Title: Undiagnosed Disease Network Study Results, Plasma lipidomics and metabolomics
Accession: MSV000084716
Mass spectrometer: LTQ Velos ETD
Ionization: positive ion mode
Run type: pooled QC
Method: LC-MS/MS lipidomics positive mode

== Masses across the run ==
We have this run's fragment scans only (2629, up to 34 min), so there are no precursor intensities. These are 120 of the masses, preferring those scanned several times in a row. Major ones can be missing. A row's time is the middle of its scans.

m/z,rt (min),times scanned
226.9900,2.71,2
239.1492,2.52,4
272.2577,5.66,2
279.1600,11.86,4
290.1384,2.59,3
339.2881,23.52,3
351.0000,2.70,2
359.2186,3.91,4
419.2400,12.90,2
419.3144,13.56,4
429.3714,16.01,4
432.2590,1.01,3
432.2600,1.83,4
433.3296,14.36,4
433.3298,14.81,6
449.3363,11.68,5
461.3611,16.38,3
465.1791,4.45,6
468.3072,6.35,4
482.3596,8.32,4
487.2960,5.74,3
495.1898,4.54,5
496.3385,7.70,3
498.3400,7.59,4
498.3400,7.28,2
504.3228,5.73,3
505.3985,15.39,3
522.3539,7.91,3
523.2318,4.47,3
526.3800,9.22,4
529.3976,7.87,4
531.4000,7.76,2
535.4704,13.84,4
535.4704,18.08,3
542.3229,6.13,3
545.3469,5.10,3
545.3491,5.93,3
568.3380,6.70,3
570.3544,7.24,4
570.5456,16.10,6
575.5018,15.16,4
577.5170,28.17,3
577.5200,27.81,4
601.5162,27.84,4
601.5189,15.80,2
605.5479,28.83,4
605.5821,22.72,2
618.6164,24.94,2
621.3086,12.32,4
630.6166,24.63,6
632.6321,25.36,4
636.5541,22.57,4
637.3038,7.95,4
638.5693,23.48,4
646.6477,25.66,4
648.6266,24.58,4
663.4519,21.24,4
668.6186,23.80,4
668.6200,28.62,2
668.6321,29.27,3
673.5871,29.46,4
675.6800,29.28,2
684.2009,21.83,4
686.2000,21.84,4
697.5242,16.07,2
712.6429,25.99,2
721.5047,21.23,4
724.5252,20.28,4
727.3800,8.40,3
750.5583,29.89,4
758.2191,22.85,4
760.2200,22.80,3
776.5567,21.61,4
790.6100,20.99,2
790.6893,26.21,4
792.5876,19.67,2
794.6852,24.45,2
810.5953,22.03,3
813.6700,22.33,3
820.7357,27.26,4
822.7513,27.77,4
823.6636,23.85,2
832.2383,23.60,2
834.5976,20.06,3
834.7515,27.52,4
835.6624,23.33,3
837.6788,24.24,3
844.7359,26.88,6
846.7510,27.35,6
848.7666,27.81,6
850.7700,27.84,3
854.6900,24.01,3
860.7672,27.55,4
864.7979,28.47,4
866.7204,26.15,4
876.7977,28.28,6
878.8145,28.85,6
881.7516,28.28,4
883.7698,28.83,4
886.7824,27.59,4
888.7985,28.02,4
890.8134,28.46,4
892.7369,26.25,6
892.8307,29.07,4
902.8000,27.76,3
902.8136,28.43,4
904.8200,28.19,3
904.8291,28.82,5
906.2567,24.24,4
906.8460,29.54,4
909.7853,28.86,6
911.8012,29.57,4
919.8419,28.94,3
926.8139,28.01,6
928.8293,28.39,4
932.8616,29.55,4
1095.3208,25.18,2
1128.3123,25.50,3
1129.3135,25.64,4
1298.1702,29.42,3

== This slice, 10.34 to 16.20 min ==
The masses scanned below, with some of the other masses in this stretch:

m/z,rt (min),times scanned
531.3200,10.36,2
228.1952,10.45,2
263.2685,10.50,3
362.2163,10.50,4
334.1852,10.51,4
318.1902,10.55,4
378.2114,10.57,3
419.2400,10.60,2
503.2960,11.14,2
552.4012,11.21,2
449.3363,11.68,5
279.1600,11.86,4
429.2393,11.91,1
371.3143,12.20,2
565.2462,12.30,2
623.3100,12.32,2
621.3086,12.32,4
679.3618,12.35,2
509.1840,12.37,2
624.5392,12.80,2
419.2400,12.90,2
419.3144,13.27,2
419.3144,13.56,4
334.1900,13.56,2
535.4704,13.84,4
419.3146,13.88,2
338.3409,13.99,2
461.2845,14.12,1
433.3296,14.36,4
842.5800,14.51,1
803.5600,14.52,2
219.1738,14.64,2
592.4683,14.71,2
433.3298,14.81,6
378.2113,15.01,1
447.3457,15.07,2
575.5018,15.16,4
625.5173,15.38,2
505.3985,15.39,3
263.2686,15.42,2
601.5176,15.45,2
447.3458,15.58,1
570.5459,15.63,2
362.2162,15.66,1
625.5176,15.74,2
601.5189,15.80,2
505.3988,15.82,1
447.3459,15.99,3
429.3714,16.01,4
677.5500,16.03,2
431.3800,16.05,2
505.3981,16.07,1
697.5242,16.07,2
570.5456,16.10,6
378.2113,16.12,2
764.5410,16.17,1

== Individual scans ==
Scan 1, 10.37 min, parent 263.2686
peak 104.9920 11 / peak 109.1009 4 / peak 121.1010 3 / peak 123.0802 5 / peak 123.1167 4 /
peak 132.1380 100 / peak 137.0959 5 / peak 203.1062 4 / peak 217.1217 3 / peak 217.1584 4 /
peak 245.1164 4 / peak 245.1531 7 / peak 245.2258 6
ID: Best ion formula, uncertain: C14H35N2O2+. (p = 0.74).
Peaks: 132.1380: C7H18NO+

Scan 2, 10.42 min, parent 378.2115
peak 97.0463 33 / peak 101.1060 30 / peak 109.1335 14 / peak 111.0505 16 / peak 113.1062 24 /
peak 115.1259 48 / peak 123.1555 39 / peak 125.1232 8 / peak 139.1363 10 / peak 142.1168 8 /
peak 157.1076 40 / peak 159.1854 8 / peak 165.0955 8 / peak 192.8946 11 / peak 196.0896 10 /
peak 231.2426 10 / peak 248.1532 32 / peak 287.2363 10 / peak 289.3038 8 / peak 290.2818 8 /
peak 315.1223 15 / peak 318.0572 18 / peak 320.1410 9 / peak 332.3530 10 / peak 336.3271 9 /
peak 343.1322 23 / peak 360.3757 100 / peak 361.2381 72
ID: Low-mass fragments fit 159.1854 C9H23N2+, 157.1076 C6H13N4O+.

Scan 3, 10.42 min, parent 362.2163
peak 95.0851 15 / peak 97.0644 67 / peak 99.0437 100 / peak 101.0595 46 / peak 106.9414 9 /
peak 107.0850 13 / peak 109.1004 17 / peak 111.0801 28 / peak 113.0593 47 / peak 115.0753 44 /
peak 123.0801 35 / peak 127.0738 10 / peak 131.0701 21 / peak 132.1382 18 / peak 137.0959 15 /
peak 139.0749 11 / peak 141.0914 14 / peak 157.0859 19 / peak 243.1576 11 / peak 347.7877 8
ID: C17H32NO7+; most likely C17H28O7 as [M+NH4]+. No structure assigned. (p = 0.80).
Peaks: 243.1576: C13H23O4+; 157.0859: C8H13O3+; 141.0914: C8H13O2+; 139.0749: C8H11O2+; 137.0959: C9H13O+; 131.0701: C6H11O3+; 123.0801: C8H11O+; 115.0753: C6H11O2+; 113.0593: C6H9O2+; 111.0801: C7H11O+; 109.1004: C8H13+; 107.0850: C8H11+; 101.0595: C5H9O2+; 99.0437: C5H7O2+; 97.0644: C6H9O+; 95.0851: C7H11+

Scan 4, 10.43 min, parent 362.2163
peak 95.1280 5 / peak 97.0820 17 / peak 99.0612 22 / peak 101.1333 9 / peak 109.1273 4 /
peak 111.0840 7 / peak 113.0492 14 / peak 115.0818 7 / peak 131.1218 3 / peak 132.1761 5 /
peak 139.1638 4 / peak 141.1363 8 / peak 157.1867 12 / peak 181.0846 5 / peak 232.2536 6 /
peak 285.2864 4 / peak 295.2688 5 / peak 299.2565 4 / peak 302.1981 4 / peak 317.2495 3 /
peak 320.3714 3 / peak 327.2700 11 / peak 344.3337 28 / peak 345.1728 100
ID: The ion is C17H32NO7+. This scan alone may not settle the call. Some main peaks are unassigned, so the spectrum may be mixed.

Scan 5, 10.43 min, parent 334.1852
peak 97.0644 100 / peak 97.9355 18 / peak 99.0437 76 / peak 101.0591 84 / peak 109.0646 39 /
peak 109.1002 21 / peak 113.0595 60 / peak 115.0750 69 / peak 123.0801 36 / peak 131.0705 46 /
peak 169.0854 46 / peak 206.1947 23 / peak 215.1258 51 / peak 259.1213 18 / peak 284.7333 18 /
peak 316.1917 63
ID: Best ion formula, uncertain: C15H28NO7+. This spectrum alone may not be enough to confirm it. (p = 0.79).
Peaks: 169.0854: C9H13O3+; 131.0705: C6H11O3+; 123.0801: C8H11O+; 115.0750: C6H11O2+; 113.0595: C6H9O2+; 109.1002: C8H13+; 109.0646: C7H9O+; 101.0591: C5H9O2+; 99.0437: C5H7O2+; 97.0644: C6H9O+

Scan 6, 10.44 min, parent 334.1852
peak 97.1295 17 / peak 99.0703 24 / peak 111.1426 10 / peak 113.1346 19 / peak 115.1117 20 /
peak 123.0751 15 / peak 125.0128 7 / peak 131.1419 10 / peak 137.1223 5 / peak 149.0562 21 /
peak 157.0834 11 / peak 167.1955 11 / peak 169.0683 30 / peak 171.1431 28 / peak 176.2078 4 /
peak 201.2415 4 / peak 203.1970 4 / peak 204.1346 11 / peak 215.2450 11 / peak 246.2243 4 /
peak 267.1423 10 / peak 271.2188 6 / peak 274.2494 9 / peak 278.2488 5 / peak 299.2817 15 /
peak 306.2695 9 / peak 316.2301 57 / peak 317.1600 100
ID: Precursor loses NH3 to 317.1600. Low-mass fragments fit 115.1117 C7H15O+.

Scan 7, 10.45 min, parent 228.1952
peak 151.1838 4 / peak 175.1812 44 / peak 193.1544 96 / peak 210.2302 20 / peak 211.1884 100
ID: The ion is C13H26NO2+. This scan alone may not settle the call. Some main peaks are unassigned, so the spectrum may be mixed.

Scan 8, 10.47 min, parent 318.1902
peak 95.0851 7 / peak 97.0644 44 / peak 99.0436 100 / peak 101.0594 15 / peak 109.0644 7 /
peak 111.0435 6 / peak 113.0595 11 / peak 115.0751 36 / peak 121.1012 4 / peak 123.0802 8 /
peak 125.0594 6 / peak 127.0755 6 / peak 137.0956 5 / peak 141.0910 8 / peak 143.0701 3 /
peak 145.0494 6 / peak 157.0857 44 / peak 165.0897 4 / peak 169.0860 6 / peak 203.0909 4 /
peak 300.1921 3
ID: C15H28NO6+; most likely C15H24O6 as [M+NH4]+. No structure assigned. (p = 0.87).
Ranked candidates for C15H24O6 [M+NH4]+: CC=COC1C(C2COC(C)(C)O2)OC2OC(C)(C)OC21: 0.11; none of these: 0.89
Peaks: 203.0909: C9H15O5+; 169.0860: C9H13O3+; 165.0897: C10H13O2+; 157.0857: C8H13O3+; 145.0494: C6H9O4+; 141.0910: C8H13O2+; 137.0956: C9H13O+; 127.0755: C7H11O2+; 125.0594: C7H9O2+; 123.0802: C8H11O+; 115.0751: C6H11O2+; 113.0595: C6H9O2+; 111.0435: C6H7O2+; 109.0644: C7H9O+; 101.0594: C5H9O2+; 99.0436: C5H7O2+; 97.0644: C6H9O+; 95.0851: C7H11+

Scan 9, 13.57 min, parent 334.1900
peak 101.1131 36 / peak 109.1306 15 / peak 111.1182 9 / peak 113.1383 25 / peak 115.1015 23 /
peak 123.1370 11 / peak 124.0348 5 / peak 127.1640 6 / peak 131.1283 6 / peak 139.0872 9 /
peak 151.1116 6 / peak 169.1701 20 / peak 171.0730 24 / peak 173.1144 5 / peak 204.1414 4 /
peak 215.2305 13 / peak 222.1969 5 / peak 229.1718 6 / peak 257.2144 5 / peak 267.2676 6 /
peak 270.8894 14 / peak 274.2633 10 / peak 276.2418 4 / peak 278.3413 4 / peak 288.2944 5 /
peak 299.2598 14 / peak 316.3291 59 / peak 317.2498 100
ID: Low-mass fragments fit 169.1701 C10H21N2+, 151.1116 C10H15O+, 131.1283 C5H15N4+.

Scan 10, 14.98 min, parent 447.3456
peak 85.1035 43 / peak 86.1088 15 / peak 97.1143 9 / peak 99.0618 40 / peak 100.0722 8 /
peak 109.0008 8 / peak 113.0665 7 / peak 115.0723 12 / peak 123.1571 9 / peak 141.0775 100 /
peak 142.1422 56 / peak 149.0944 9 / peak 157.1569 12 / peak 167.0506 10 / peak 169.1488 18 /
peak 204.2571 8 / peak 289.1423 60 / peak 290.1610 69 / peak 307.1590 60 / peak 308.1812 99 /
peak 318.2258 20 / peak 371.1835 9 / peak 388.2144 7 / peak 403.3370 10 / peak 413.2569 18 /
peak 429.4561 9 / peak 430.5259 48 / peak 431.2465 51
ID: Best ion formula, uncertain: C28H47O4+. Some main peaks are unassigned, so the spectrum may be mixed.

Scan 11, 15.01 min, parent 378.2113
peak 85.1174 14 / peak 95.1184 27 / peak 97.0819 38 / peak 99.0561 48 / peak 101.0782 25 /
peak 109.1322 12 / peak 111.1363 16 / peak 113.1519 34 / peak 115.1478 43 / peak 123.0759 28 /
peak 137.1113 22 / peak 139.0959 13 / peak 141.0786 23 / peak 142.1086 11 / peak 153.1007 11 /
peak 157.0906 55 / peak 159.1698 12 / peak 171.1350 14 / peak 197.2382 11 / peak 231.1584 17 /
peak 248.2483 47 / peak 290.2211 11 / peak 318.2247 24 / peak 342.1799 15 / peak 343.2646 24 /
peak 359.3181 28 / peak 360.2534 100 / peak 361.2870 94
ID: Low-mass fragments fit 142.1086 C5H12N5+, 115.1478 C8H19+.

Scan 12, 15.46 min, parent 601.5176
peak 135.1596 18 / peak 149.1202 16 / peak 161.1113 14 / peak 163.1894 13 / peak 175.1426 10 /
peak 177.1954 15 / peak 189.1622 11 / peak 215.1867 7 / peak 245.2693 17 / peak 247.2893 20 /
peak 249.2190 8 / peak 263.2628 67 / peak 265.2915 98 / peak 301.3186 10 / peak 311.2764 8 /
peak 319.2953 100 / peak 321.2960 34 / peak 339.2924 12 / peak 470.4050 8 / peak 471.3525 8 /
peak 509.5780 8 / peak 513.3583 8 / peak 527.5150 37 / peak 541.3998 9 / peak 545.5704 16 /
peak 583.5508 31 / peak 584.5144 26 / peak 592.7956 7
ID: Best ion formula, uncertain: C39H69O4+.

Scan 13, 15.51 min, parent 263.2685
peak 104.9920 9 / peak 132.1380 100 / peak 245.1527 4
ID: Best ion formula, uncertain: C14H35N2O2+. (p = 0.74).
Peaks: 132.1380: C7H18NO+

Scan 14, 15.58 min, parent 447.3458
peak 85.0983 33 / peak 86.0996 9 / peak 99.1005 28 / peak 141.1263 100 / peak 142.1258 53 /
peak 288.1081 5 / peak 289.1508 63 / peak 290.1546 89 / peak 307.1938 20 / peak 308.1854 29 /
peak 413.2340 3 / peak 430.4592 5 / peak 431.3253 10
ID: Best ion formula, uncertain: C28H47O4+. Some main peaks are unassigned, so the spectrum may be mixed.

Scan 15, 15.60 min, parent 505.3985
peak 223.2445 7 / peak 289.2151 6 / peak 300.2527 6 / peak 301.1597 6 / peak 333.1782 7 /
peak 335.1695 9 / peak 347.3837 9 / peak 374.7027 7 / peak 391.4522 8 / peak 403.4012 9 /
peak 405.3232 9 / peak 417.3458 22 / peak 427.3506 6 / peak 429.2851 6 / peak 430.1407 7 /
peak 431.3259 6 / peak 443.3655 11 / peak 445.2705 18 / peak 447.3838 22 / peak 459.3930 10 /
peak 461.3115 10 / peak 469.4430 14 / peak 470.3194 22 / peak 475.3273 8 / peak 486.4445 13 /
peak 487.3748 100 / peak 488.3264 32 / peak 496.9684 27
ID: Best ion formula, uncertain: C30H53N2O4+. This scan alone may not settle the call.

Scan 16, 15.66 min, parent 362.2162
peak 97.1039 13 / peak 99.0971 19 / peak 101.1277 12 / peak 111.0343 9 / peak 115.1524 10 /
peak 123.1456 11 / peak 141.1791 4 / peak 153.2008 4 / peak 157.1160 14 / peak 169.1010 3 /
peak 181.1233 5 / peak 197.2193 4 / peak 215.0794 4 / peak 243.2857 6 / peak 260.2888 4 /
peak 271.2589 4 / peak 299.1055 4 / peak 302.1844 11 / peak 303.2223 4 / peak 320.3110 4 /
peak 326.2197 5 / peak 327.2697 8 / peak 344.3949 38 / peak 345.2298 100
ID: The ion is C17H32NO7+. This scan alone may not settle the call. Some main peaks are unassigned, so the spectrum may be mixed.

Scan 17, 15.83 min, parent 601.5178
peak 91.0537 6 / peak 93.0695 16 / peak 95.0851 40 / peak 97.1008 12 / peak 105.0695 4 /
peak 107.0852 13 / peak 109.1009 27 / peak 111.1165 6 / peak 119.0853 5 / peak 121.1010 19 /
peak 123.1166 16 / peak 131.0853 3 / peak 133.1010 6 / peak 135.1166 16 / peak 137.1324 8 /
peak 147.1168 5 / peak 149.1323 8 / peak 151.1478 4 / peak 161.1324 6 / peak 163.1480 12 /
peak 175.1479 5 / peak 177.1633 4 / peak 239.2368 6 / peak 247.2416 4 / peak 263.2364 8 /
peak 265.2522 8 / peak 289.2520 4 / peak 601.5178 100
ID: C39H69O4+; most likely C39H70O5 as [M+H-H2O]+. No structure assigned. (p = 0.83).
Peaks: 601.5178: precursor; 289.2520: C20H33O+; 265.2522: C18H33O+; 263.2364: C18H31O+; 247.2416: C18H31+; 239.2368: C16H31O+; 177.1633: C13H21+; 175.1479: C13H19+; 163.1480: C12H19+; 161.1324: C12H17+; 151.1478: C11H19+; 149.1323: C11H17+; 147.1168: C11H15+; 137.1324: C10H17+; 135.1166: C10H15+; 133.1010: C10H13+; 131.0853: C10H11+; 123.1166: C9H15+; 121.1010: C9H13+; 119.0853: C9H11+; 111.1165: C8H15+; 109.1009: C8H13+; 107.0852: C8H11+; 105.0695: C8H9+; 97.1008: C7H13+; 95.0851: C7H11+; 93.0695: C7H9+; 91.0537: C7H7+

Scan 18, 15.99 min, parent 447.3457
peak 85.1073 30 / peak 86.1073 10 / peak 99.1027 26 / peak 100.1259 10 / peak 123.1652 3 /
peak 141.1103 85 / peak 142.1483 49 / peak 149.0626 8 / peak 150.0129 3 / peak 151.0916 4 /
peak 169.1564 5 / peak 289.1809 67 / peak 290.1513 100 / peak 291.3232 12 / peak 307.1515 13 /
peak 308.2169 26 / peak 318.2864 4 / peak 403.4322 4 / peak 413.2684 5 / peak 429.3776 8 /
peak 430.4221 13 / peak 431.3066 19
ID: Best ion formula, uncertain: C28H47O4+. Some main peaks are unassigned, so the spectrum may be mixed.

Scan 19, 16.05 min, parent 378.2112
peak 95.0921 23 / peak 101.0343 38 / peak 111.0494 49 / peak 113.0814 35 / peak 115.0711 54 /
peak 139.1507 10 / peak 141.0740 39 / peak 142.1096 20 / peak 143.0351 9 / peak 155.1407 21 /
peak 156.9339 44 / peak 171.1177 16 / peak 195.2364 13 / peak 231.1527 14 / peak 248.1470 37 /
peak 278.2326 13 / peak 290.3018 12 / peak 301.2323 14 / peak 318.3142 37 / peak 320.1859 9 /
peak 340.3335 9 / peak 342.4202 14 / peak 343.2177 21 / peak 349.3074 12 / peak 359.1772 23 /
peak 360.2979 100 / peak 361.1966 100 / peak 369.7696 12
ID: Best ion formula, uncertain: C17H32NO8+. This scan alone may not settle the call.

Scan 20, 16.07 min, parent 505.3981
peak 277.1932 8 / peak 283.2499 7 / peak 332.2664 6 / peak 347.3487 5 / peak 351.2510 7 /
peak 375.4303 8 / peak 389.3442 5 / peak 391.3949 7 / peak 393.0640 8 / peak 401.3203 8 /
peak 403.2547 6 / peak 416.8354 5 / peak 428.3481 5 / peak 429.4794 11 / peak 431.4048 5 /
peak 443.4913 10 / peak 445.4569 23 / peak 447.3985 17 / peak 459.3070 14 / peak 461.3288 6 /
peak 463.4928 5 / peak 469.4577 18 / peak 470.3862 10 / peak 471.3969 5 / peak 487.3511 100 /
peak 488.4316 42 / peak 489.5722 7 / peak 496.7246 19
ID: Best ion formula, uncertain: C30H53N2O4+. This scan alone may not settle the call.

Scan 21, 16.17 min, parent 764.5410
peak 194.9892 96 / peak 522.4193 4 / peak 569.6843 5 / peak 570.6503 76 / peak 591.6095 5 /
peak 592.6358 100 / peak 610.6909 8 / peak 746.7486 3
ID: Best ion formula, uncertain: C40H79NO10P+. This scan alone may not settle the call. Some main peaks are unassigned, so the spectrum may be mixed.

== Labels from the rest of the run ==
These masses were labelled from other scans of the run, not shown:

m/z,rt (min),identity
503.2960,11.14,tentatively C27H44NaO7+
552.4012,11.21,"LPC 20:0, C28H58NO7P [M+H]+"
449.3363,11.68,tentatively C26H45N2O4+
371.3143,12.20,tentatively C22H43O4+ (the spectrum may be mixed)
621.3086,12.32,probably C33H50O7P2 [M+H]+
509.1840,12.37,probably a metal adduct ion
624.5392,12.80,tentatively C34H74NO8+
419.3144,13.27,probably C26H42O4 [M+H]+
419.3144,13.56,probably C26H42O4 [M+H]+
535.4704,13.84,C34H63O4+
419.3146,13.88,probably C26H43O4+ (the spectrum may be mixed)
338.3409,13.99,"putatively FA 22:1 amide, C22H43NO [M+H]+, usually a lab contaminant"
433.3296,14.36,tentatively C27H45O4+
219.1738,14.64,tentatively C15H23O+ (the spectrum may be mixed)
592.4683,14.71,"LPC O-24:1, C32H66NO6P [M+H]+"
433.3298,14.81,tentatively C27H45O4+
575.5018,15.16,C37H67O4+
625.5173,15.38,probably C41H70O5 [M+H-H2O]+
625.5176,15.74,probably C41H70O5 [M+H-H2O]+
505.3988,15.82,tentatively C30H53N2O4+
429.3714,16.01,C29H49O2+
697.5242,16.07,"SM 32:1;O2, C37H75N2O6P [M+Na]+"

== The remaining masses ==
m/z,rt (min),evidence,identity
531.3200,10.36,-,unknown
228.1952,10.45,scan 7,probably C13H26NO2+ (the spectrum may be mixed)
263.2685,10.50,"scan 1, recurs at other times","tentatively C14H35N2O2+ (perhaps background, or a peak's tail)"
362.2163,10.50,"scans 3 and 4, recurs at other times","probably C17H28O7 [M+NH4]+ (perhaps background, or a peak's tail)"
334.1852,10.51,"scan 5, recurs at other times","tentatively C15H28NO7+ (perhaps background, or a peak's tail)"
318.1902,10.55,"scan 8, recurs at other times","probably C15H24O6 [M+NH4]+ (perhaps background, or a peak's tail)"
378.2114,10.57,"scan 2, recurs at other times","unknown (perhaps background, or a peak's tail)"
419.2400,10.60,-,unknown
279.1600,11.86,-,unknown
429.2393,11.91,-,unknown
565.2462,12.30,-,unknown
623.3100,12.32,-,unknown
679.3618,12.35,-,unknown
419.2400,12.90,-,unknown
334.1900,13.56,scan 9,unknown
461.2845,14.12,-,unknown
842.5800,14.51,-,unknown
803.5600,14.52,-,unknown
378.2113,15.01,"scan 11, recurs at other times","unknown (perhaps background, or a peak's tail)"
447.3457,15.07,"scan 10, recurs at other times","tentatively C28H47O4+ (the spectrum may be mixed) (perhaps background, or a peak's tail)"
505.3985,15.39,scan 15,tentatively C30H53N2O4+
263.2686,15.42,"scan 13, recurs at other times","tentatively C14H35N2O2+ (perhaps background, or a peak's tail)"
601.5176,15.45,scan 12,tentatively C39H69O4+
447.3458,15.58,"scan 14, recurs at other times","tentatively C28H47O4+ (the spectrum may be mixed) (perhaps background, or a peak's tail)"
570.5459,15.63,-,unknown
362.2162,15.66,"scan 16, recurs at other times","probably C17H32NO7+ (the spectrum may be mixed) (perhaps background, or a peak's tail)"
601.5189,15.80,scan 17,probably C39H70O5 [M+H-H2O]+
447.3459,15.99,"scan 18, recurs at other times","tentatively C28H47O4+ (the spectrum may be mixed) (perhaps background, or a peak's tail)"
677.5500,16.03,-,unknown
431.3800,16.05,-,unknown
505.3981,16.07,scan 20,tentatively C30H53N2O4+
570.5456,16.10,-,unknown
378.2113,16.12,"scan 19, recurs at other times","tentatively C17H32NO8+ (perhaps background, or a peak's tail)"
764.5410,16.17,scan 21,tentatively C40H79NO10P+ (the spectrum may be mixed)